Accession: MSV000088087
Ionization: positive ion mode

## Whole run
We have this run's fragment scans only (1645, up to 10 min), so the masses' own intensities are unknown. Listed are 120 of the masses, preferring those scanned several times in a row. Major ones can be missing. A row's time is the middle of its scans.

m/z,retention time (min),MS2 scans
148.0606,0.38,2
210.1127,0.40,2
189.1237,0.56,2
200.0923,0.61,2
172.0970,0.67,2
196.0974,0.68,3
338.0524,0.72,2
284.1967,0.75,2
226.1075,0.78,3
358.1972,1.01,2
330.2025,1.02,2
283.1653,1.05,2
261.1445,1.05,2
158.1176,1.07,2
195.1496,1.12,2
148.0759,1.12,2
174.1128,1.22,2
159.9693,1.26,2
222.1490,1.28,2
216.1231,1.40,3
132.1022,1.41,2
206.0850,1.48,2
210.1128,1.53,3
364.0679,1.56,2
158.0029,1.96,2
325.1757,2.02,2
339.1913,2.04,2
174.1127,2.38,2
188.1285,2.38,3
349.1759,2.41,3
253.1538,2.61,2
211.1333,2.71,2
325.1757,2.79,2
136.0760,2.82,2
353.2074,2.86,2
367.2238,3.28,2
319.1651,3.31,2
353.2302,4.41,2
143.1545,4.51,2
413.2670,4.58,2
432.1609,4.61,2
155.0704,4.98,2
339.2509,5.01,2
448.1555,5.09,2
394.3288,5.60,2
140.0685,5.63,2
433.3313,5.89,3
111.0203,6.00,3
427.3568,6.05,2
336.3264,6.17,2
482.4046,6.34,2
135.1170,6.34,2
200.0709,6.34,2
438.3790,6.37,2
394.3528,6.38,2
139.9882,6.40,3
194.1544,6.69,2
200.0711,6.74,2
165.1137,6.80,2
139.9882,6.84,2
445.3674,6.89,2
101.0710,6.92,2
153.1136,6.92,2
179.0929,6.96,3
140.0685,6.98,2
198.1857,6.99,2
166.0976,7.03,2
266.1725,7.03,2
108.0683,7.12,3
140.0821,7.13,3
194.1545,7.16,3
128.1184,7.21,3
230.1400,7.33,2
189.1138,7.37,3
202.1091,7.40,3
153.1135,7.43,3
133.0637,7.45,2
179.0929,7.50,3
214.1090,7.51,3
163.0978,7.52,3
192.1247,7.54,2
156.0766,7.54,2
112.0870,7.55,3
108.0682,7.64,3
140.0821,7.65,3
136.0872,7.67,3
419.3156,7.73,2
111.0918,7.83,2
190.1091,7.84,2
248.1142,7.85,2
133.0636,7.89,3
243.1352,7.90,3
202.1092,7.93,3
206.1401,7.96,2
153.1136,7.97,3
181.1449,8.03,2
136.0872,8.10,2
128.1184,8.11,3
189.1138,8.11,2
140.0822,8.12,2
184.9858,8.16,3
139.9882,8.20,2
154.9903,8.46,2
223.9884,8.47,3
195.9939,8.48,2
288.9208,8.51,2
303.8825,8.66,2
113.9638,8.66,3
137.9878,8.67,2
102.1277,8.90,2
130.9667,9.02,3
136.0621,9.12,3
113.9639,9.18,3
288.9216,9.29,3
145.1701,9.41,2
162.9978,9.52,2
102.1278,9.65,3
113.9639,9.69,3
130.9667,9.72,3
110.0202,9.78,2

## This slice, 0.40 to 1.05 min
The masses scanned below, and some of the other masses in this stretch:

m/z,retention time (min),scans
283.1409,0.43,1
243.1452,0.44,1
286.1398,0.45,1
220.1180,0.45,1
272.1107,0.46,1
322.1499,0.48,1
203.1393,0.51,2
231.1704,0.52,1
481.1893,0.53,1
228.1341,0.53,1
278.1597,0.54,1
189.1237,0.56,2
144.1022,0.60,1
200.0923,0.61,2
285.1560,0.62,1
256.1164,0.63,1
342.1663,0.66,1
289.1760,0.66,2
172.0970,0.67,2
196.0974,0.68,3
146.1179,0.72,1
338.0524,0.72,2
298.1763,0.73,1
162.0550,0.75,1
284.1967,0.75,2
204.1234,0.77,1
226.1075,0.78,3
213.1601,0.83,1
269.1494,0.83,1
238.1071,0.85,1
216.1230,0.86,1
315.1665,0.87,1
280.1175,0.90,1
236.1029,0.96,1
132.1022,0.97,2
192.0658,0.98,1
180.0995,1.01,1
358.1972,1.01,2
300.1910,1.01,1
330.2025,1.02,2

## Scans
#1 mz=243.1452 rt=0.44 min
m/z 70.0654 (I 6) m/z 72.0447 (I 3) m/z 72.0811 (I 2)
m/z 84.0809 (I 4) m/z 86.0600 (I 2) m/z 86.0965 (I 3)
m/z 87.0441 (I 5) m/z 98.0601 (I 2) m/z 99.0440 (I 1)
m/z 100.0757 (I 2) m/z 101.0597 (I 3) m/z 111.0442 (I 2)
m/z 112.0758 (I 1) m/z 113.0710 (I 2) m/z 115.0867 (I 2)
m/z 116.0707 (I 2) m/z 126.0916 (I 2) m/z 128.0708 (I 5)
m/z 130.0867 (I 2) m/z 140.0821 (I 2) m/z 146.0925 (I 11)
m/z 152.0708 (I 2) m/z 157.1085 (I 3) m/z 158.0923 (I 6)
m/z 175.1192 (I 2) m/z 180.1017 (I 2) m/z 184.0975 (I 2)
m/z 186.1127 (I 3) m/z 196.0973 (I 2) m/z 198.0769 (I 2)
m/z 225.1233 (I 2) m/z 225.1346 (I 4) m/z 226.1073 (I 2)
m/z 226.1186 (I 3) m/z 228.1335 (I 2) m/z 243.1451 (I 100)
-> Ion C10H19N4O3+, likely [M+H]+ of C10H18N4O3; structure open. (p = 0.83).
Annotated peaks:
- 243.1451 precursor
- 226.1186 C10H16N3O3+
- 225.1346 C10H17N4O2+
- 186.1127 C9H16NO3+
- 184.0975 C9H14NO3+
- 175.1192 C6H15N4O2+
- 158.0923 C6H12N3O2+
- 157.1085 C6H13N4O+
- 152.0708 C8H10NO2+
- 146.0925 C5H12N3O2+
- 140.0821 C6H10N3O+
- 130.0867 C6H12NO2+
- 128.0708 C6H10NO2+
- 126.0916 C7H12NO+
- 116.0707 C5H10NO2+
- 115.0867 C5H11N2O+
- 113.0710 C5H9N2O+
- 112.0758 C6H10NO+
- 111.0442 C6H7O2+
- 101.0597 C5H9O2+
- 100.0757 C5H10NO+
- 99.0440 C5H7O2+
- 98.0601 C5H8NO+
- 87.0441 C4H7O2+
- 86.0965 C5H12N+
- 86.0600 C4H8NO+
- 84.0809 C5H10N+
- 72.0811 C4H10N+
- 72.0447 C3H6NO+
- 70.0654 C4H8N+

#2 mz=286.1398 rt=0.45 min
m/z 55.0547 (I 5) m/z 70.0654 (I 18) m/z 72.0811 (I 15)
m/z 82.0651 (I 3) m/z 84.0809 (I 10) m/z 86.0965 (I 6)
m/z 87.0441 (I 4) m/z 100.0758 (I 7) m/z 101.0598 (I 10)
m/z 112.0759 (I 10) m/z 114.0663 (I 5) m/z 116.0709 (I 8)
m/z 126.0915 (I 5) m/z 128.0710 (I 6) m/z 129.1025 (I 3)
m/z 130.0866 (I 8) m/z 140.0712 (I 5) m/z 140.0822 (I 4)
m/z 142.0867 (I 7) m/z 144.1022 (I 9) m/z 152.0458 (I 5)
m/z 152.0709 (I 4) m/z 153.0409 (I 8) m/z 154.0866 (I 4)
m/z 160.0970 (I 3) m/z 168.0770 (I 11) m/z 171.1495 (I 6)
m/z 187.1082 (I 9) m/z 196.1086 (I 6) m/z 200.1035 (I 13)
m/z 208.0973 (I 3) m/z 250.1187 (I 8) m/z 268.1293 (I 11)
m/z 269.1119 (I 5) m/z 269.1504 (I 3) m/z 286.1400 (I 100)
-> Ion formula probably C12H20N3O5+. (p = 0.59).
Annotated peaks:
- 286.1400 precursor
- 268.1293 C12H18N3O4+
- 250.1187 C12H16N3O3+
- 208.0973 C11H14NO3+
- 200.1035 C8H14N3O3+
- 196.1086 C9H14N3O2+
- 187.1082 C8H15N2O3+
- 171.1495 C9H19N2O+
- 168.0770 C7H10N3O2+
- 160.0970 C7H14NO3+
- 154.0866 C8H12NO2+
- 152.0709 C8H10NO2+
- 152.0458 C6H6N3O2+
- 144.1022 C7H14NO2+
- 142.0867 C7H12NO2+
- 140.0822 C6H10N3O+
- 140.0712 C7H10NO2+
- 130.0866 C6H12NO2+
- 129.1025 C6H13N2O+
- 128.0710 C6H10NO2+
- 126.0915 C7H12NO+
- 116.0709 C5H10NO2+
- 114.0663 C4H8N3O+
- 112.0759 C6H10NO+
- 101.0598 C5H9O2+
- 100.0758 C5H10NO+
- 87.0441 C4H7O2+
- 86.0965 C5H12N+
- 84.0809 C5H10N+
- 82.0651 C5H8N+
- 72.0811 C4H10N+
- 70.0654 C4H8N+
- 55.0547 C4H7+

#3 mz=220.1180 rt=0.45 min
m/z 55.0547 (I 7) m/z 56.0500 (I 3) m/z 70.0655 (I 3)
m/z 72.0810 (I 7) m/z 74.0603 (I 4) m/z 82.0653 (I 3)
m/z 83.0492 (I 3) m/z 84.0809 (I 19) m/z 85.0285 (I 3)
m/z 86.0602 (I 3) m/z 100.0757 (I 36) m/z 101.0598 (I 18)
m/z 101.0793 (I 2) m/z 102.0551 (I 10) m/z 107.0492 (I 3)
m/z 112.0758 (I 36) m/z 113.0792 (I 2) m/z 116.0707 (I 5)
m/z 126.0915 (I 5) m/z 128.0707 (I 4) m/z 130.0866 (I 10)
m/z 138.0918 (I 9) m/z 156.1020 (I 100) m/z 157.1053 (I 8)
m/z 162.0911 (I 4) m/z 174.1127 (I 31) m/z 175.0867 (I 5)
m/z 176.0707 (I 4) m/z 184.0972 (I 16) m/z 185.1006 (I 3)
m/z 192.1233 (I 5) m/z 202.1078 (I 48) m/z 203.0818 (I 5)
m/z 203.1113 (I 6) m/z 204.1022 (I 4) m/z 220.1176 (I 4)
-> Ion C9H18NO5+, likely [M+H]+ of C9H17NO5; structure open. (p = 0.98).
Annotated peaks:
- 220.1176 precursor
- 202.1078 C9H16NO4+
- 192.1233 C8H18NO4+
- 184.0972 C9H14NO3+
- 174.1127 C8H16NO3+
- 156.1020 C8H14NO2+
- 138.0918 C8H12NO+
- 130.0866 C6H12NO2+
- 128.0707 C6H10NO2+
- 126.0915 C7H12NO+
- 116.0707 C5H10NO2+
- 112.0758 C6H10NO+
- 102.0551 C4H8NO2+
- 101.0598 C5H9O2+
- 100.0757 C5H10NO+
- 84.0809 C5H10N+
- 74.0603 C3H8NO+
- 72.0810 C4H10N+
- 55.0547 C4H7+

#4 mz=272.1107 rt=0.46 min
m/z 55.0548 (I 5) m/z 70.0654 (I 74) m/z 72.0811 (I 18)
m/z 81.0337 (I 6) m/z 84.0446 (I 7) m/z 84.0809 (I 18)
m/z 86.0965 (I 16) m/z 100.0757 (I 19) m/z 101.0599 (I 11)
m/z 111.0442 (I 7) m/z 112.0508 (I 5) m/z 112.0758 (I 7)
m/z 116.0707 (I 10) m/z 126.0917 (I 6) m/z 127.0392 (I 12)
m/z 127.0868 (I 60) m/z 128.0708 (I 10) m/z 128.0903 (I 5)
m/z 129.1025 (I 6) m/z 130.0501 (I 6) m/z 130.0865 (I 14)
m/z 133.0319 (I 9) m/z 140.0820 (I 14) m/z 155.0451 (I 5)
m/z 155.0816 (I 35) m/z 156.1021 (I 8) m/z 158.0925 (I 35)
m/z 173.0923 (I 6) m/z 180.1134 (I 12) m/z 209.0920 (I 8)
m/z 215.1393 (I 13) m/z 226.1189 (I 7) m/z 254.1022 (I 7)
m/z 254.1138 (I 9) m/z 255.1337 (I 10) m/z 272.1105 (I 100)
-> Ion formula C10H19NNaO6+; adduct and structure open. Another ion of the same compound would help confirm this. (p = 0.92).
Annotated peaks:
- 272.1105 precursor
- 156.1021 C8H14NO2+
- 130.0865 C6H12NO2+
- 130.0501 C5H8NO3+
- 128.0708 C6H10NO2+
- 127.0392 C6H7O3+
- 126.0917 C7H12NO+
- 116.0707 C5H10NO2+
- 112.0758 C6H10NO+
- 111.0442 C6H7O2+
- 101.0599 C5H9O2+
- 100.0757 C5H10NO+
- 86.0965 C5H12N+
- 84.0809 C5H10N+
- 84.0446 C4H6NO+
- 81.0337 C5H5O+
- 72.0811 C4H10N+
- 70.0654 C4H8N+
- 55.0548 C4H7+

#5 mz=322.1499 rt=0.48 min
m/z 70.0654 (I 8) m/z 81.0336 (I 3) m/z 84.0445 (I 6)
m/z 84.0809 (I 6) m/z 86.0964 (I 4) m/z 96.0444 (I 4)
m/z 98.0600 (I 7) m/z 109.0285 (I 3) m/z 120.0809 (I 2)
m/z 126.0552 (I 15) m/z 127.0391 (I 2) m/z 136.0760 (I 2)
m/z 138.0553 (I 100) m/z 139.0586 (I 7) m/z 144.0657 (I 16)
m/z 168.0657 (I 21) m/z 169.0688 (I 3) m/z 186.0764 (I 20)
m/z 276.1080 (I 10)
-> Ion C13H24NO8+, likely [M+H]+ of C13H23NO8; structure open. (p = 0.96). Likely class: Organooxygen compounds.
Annotated peaks:
- 276.1080 C11H18NO7+
- 186.0764 C8H12NO4+
- 168.0657 C8H10NO3+
- 144.0657 C6H10NO3+
- 138.0553 C7H8NO2+
- 126.0552 C6H8NO2+
- 98.0600 C5H8NO+
- 86.0964 C5H12N+
- 84.0809 C5H10N+
- 84.0445 C4H6NO+
- 70.0654 C4H8N+

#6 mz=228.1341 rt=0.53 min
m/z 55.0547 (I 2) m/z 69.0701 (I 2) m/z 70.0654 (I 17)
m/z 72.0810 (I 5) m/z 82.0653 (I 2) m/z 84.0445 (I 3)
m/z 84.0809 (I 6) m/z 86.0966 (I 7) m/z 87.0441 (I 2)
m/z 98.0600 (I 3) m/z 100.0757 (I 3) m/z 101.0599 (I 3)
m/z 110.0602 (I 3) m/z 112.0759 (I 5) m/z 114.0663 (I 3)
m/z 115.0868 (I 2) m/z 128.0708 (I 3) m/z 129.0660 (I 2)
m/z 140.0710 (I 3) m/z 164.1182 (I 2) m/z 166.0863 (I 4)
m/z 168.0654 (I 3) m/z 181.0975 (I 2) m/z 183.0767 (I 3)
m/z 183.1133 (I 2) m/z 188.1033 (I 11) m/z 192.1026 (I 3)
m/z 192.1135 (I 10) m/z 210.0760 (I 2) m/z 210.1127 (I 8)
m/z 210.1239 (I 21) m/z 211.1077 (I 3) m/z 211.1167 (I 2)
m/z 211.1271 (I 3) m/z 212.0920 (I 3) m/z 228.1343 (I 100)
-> Ion formula C10H18N3O3+; adduct and structure open. (p = 0.91).
Chance of each structure for C10H17N3O3 [M+H]+:
- CC(O)CNC(Cc1cncn1C)C(=O)O: 0.16
- CC(CO)NC(Cc1cncn1C)C(=O)O: 0.08
- not listed: 0.76
Annotated peaks:
- 228.1343 precursor
- 211.1077 C10H15N2O3+
- 210.1239 C10H16N3O2+
- 192.1135 C10H14N3O+
- 188.1033 C7H14N3O3+
- 183.1133 C9H15N2O2+
- 183.0767 C8H11N2O3+
- 181.0975 C9H13N2O2+
- 168.0654 C8H10NO3+
- 166.0863 C9H12NO2+
- 164.1182 C9H14N3+
- 140.0710 C7H10NO2+
- 129.0660 C5H9N2O2+
- 128.0708 C6H10NO2+
- 115.0868 C5H11N2O+
- 114.0663 C4H8N3O+
- 112.0759 C6H10NO+
- 110.0602 C6H8NO+
- 101.0599 C5H9O2+
- 100.0757 C5H10NO+
- 98.0600 C5H8NO+
- 87.0441 C4H7O2+
- 86.0966 C5H12N+
- 84.0809 C5H10N+
- 84.0445 C4H6NO+
- 82.0653 C5H8N+
- 72.0810 C4H10N+
- 70.0654 C4H8N+
- 69.0701 C5H9+
- 55.0547 C4H7+

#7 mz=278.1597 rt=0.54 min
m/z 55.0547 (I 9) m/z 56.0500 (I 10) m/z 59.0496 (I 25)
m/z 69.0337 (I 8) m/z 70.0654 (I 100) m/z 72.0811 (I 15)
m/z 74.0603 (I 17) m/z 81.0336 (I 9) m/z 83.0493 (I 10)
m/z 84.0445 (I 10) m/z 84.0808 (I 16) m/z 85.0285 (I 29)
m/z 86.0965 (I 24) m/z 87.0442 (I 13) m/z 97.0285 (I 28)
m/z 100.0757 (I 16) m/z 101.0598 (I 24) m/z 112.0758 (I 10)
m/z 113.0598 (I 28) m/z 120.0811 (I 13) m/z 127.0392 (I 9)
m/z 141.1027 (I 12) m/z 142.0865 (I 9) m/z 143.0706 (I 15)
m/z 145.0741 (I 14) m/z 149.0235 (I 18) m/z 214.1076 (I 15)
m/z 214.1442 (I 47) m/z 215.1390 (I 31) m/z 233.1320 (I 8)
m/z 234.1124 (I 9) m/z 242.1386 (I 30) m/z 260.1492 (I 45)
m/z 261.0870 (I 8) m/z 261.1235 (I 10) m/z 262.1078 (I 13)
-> Ion formula C12H24NO6+; adduct and structure open. (p = 0.90).
Annotated peaks:
- 260.1492 C12H22NO5+
- 242.1386 C12H20NO4+
- 214.1442 C11H20NO3+
- 214.1076 C10H16NO4+
- 149.0235 C8H5O3+
- 143.0706 C7H11O3+
- 142.0865 C7H12NO2+
- 127.0392 C6H7O3+
- 120.0811 C8H10N+
- 113.0598 C6H9O2+
- 112.0758 C6H10NO+
- 101.0598 C5H9O2+
- 100.0757 C5H10NO+
- 97.0285 C5H5O2+
- 87.0442 C4H7O2+
- 86.0965 C5H12N+
- 85.0285 C4H5O2+
- 84.0808 C5H10N+
- 84.0445 C4H6NO+
- 83.0493 C5H7O+
- 81.0336 C5H5O+
- 74.0603 C3H8NO+
- 72.0811 C4H10N+
- 70.0654 C4H8N+
- 69.0337 C4H5O+
- 59.0496 C3H7O+
- 56.0500 C3H6N+
- 55.0547 C4H7+

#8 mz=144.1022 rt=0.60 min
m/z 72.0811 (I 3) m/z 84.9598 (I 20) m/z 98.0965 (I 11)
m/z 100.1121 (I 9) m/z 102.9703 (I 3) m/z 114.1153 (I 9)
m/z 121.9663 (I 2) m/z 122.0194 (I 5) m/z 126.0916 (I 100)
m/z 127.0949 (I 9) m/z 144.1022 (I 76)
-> Ion formula C7H14NO2+; adduct and structure open. (p = 0.99).
Annotated peaks:
- 144.1022 precursor
- 126.0916 C7H12NO+
- 100.1121 C6H14N+
- 98.0965 C6H12N+

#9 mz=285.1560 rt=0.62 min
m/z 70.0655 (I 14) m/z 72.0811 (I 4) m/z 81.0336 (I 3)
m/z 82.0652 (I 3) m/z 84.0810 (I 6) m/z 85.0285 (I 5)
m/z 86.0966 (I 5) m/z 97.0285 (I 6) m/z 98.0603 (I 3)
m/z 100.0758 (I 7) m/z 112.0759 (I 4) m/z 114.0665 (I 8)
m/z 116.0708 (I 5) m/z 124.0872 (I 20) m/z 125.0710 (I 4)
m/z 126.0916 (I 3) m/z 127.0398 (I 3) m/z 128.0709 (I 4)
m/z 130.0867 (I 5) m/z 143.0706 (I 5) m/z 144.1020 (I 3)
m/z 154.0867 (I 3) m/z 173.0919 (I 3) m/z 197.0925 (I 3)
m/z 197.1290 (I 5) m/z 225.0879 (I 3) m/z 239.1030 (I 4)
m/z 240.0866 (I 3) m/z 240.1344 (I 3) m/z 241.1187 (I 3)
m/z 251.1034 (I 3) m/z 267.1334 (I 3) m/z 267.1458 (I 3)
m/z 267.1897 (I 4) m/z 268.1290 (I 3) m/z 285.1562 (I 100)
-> Ion formula probably C12H21N4O4+. (p = 0.82).
Annotated peaks:
- 285.1562 precursor
- 268.1290 C12H18N3O4+
- 267.1458 C12H19N4O3+
- 241.1187 C11H17N2O4+
- 240.1344 C11H18N3O3+
- 239.1030 C11H15N2O4+
- 225.0879 C10H13N2O4+
- 197.1290 C10H17N2O2+
- 197.0925 C9H13N2O3+
- 173.0919 C7H13N2O3+
- 154.0867 C8H12NO2+
- 144.1020 C7H14NO2+
- 143.0706 C7H11O3+
- 130.0867 C6H12NO2+
- 128.0709 C6H10NO2+
- 127.0398 C6H7O3+
- 125.0710 C6H9N2O+
- 124.0872 C6H10N3+
- 116.0708 C5H10NO2+
- 114.0665 C4H8N3O+
- 112.0759 C6H10NO+
- 100.0758 C5H10NO+
- 98.0603 C5H8NO+
- 97.0285 C5H5O2+
- 86.0966 C5H12N+
- 85.0285 C4H5O2+
- 84.0810 C5H10N+
- 82.0652 C5H8N+
- 81.0336 C5H5O+
- 72.0811 C4H10N+
- 70.0655 C4H8N+

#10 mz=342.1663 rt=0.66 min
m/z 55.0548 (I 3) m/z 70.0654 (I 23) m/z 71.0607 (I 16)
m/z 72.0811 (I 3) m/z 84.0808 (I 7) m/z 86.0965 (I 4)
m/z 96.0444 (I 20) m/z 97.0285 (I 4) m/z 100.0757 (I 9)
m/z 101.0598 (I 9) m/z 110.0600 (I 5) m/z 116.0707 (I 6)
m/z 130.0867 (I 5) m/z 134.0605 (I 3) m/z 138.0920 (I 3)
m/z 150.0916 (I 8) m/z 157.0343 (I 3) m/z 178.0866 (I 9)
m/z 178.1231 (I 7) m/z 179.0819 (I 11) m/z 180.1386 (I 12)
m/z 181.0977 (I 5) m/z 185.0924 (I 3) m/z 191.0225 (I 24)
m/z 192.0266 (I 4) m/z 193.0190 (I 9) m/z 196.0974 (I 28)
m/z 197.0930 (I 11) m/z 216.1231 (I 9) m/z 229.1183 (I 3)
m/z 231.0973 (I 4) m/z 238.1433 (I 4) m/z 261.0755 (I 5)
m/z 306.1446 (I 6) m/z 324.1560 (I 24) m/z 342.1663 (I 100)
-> Ion formula probably C15H24N3O6+. (p = 0.86).
Annotated peaks:
- 342.1663 precursor
- 324.1560 C15H22N3O5+
- 306.1446 C15H20N3O4+
- 238.1433 C13H20NO3+
- 231.0973 C9H15N2O5+
- 229.1183 C10H17N2O4+
- 216.1231 C10H18NO4+
- 197.0930 C9H13N2O3+
- 196.0974 C10H14NO3+
- 185.0924 C8H13N2O3+
- 181.0977 C9H13N2O2+
- 180.1386 C11H18NO+
- 179.0819 C9H11N2O2+
- 178.1231 C11H16NO+
- 178.0866 C10H12NO2+
- 150.0916 C9H12NO+
- 138.0920 C8H12NO+
- 134.0605 C8H8NO+
- 130.0867 C6H12NO2+
- 116.0707 C5H10NO2+
- 110.0600 C6H8NO+
- 101.0598 C5H9O2+
- 100.0757 C5H10NO+
- 97.0285 C5H5O2+
- 96.0444 C5H6NO+
- 86.0965 C5H12N+
- 84.0808 C5H10N+
- 72.0811 C4H10N+
- 71.0607 C3H7N2+
- 70.0654 C4H8N+
- 55.0548 C4H7+

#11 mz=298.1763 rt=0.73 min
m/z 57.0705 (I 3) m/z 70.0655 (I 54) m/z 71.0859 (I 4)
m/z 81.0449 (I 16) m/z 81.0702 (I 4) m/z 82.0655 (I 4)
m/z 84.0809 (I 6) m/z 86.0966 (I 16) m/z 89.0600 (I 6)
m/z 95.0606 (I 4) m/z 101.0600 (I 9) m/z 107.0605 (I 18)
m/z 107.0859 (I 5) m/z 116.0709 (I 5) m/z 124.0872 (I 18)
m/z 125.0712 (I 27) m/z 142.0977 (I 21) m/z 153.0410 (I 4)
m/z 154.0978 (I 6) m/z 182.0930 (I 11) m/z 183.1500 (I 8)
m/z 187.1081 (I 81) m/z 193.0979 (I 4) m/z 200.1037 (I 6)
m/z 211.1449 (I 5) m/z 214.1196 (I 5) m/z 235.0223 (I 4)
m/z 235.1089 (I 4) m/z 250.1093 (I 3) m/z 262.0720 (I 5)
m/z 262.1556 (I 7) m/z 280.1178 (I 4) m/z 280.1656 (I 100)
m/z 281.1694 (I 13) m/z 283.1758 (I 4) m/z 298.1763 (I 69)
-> Ion C14H24N3O4+, likely [M+H]+ of C14H23N3O4; structure open. (p = 0.87). Likely class: Fatty Acyls.
Chance of each structure for C14H23N3O4 [M+H]+:
- O=C(O)CCCCCCC(=O)NC(CO)Cc1cnc[nH]1 (in silico): 0.20
- not listed: 0.80
Annotated peaks:
- 298.1763 precursor
- 280.1656 C14H22N3O3+
- 262.1556 C14H20N3O2+
- 214.1196 C9H16N3O3+
- 211.1449 C11H19N2O2+
- 200.1037 C8H14N3O3+
- 187.1081 C8H15N2O3+
- 183.1500 C10H19N2O+
- 182.0930 C8H12N3O2+
- 154.0978 C7H12N3O+
- 142.0977 C6H12N3O+
- 125.0712 C6H9N2O+
- 124.0872 C6H10N3+
- 116.0709 C5H10NO2+
- 107.0859 C8H11+
- 107.0605 C6H7N2+
- 101.0600 C5H9O2+
- 86.0966 C5H12N+
- 84.0809 C5H10N+
- 82.0655 C5H8N+
- 81.0702 C6H9+
- 81.0449 C4H5N2+
- 70.0655 C4H8N+

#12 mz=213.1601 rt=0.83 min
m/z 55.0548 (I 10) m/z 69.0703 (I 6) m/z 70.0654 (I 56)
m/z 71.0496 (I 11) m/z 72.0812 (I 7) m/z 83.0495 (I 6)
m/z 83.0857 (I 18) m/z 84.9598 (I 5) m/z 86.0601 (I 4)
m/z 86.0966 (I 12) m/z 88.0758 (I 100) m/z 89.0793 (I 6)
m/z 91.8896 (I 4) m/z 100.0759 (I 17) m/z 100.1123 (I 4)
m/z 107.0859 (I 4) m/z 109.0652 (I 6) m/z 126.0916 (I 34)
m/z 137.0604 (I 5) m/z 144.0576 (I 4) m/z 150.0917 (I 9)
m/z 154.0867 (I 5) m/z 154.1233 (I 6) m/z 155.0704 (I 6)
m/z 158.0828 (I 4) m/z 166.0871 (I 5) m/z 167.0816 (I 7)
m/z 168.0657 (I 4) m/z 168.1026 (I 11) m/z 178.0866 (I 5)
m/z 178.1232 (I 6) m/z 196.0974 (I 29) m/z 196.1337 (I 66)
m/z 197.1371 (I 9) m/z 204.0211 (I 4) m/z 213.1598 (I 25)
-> Ion formula C11H21N2O2+; adduct and structure open. (p = 0.99).
Annotated peaks:
- 213.1598 precursor
- 196.1337 C11H18NO2+
- 178.1232 C11H16NO+
- 168.1026 C9H14NO2+
- 154.1233 C9H16NO+
- 154.0867 C8H12NO2+
- 150.0917 C9H12NO+
- 126.0916 C7H12NO+
- 109.0652 C7H9O+
- 107.0859 C8H11+
- 100.1123 C6H14N+
- 100.0759 C5H10NO+
- 88.0758 C4H10NO+
- 86.0966 C5H12N+
- 86.0601 C4H8NO+
- 83.0857 C6H11+
- 83.0495 C5H7O+
- 72.0812 C4H10N+
- 71.0496 C4H7O+
- 70.0654 C4H8N+
- 69.0703 C5H9+
- 55.0548 C4H7+

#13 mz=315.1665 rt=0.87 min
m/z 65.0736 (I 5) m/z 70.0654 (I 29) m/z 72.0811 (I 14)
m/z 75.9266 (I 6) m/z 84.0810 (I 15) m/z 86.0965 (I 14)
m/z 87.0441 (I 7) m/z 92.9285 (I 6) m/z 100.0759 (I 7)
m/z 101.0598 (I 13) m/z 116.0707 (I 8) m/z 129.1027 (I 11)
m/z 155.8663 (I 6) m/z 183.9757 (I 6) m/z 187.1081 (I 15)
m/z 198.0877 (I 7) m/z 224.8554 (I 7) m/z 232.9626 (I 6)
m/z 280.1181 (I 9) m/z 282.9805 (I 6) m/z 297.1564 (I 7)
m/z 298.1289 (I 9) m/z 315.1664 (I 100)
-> Ranked ion formulas (unconfirmed): C13H23N4O5+ 0.15. Losses from the precursor: H2O to 297.1564. By mass alone: 129.1027 C6H13N2O+, 116.0707 C5H10NO2+, 101.0598 C5H9O2+, 100.0759 C5H10NO+, 87.0441 C4H7O2+, 86.0965 C5H12N+, 84.0810 C5H10N+, 72.0811 C4H10N+, 70.0654 C4H8N+. Commonly read as 86.0965 (leucine or isoleucine immonium), 84.0810 (lysine or pipecolate immonium), 70.0654 (proline immonium), though other structures fit.

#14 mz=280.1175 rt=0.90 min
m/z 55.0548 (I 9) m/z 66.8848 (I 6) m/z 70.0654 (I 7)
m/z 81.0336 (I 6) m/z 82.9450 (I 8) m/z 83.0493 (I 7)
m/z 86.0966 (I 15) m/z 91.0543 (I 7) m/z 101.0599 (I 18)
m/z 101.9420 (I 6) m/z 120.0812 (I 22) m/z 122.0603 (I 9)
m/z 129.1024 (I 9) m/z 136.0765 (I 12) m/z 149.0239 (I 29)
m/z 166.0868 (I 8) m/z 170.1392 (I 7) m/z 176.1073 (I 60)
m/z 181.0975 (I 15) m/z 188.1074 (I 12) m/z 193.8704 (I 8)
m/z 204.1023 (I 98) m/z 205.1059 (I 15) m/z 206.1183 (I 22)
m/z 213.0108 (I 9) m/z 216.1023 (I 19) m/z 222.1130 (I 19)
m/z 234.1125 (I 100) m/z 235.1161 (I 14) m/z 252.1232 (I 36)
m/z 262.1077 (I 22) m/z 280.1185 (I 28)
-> Ion formula probably C14H18NO5+. (p = 0.59).
Annotated peaks:
- 280.1185 precursor
- 262.1077 C14H16NO4+
- 252.1232 C13H18NO4+
- 234.1125 C13H16NO3+
- 222.1130 C12H16NO3+
- 216.1023 C13H14NO2+
- 206.1183 C12H16NO2+
- 204.1023 C12H14NO2+
- 188.1074 C12H14NO+
- 176.1073 C11H14NO+
- 166.0868 C9H12NO2+
- 149.0239 C8H5O3+
- 136.0765 C8H10NO+
- 122.0603 C7H8NO+
- 120.0812 C8H10N+
- 101.0599 C5H9O2+
- 91.0543 C7H7+
- 86.0966 C5H12N+
- 83.0493 C5H7O+
- 81.0336 C5H5O+
- 70.0654 C4H8N+
- 55.0548 C4H7+

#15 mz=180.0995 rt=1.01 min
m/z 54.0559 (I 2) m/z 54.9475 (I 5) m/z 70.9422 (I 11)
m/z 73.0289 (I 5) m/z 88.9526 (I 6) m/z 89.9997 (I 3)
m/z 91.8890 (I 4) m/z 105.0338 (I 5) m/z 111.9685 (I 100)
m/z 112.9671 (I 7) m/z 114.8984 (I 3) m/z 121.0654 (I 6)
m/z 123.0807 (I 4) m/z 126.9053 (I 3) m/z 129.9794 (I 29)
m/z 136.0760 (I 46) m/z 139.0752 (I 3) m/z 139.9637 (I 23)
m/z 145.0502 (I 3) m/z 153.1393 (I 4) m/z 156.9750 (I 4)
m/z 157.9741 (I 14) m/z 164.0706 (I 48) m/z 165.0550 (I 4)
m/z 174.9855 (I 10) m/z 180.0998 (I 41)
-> Ion formula C8H15NNaO2+; adduct and structure open. Another ion of the same compound would help confirm this. Much of the strong signal is not assigned to this ion.

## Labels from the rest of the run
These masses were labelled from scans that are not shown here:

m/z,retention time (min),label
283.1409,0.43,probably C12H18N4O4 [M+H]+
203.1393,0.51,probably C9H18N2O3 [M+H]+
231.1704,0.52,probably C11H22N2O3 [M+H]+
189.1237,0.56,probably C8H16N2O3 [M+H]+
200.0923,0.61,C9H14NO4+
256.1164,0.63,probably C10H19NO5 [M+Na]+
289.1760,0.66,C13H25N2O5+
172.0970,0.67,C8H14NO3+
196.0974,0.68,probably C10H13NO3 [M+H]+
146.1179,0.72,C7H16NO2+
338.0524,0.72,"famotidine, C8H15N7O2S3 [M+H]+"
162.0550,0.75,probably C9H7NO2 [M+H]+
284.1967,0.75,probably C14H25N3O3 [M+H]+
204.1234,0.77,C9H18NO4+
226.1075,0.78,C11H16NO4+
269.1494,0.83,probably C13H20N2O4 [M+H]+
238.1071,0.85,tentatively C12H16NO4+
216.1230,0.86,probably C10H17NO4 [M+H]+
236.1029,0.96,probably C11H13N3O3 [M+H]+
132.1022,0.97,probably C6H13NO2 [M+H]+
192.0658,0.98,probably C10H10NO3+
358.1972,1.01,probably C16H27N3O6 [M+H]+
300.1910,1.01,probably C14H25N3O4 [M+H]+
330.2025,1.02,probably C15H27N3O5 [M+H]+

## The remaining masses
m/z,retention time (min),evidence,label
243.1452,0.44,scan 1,probably C10H18N4O3 [M+H]+
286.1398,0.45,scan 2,tentatively C12H20N3O5+
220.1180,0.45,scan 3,probably C9H17NO5 [M+H]+
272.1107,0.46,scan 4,probably C10H19NNaO6+
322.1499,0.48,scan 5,probably C13H23NO8 [M+H]+
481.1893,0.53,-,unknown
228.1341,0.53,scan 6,C10H18N3O3+
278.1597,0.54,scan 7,C12H24NO6+
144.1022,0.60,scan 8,C7H14NO2+
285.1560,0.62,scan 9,tentatively C12H21N4O4+
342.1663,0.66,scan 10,tentatively C15H24N3O6+
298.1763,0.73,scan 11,probably C14H23N3O4 [M+H]+
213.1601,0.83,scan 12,C11H21N2O2+
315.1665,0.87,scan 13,unknown
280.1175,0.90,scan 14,tentatively C14H18NO5+
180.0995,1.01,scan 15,probably C8H15NNaO2+ (the spectrum may be mixed)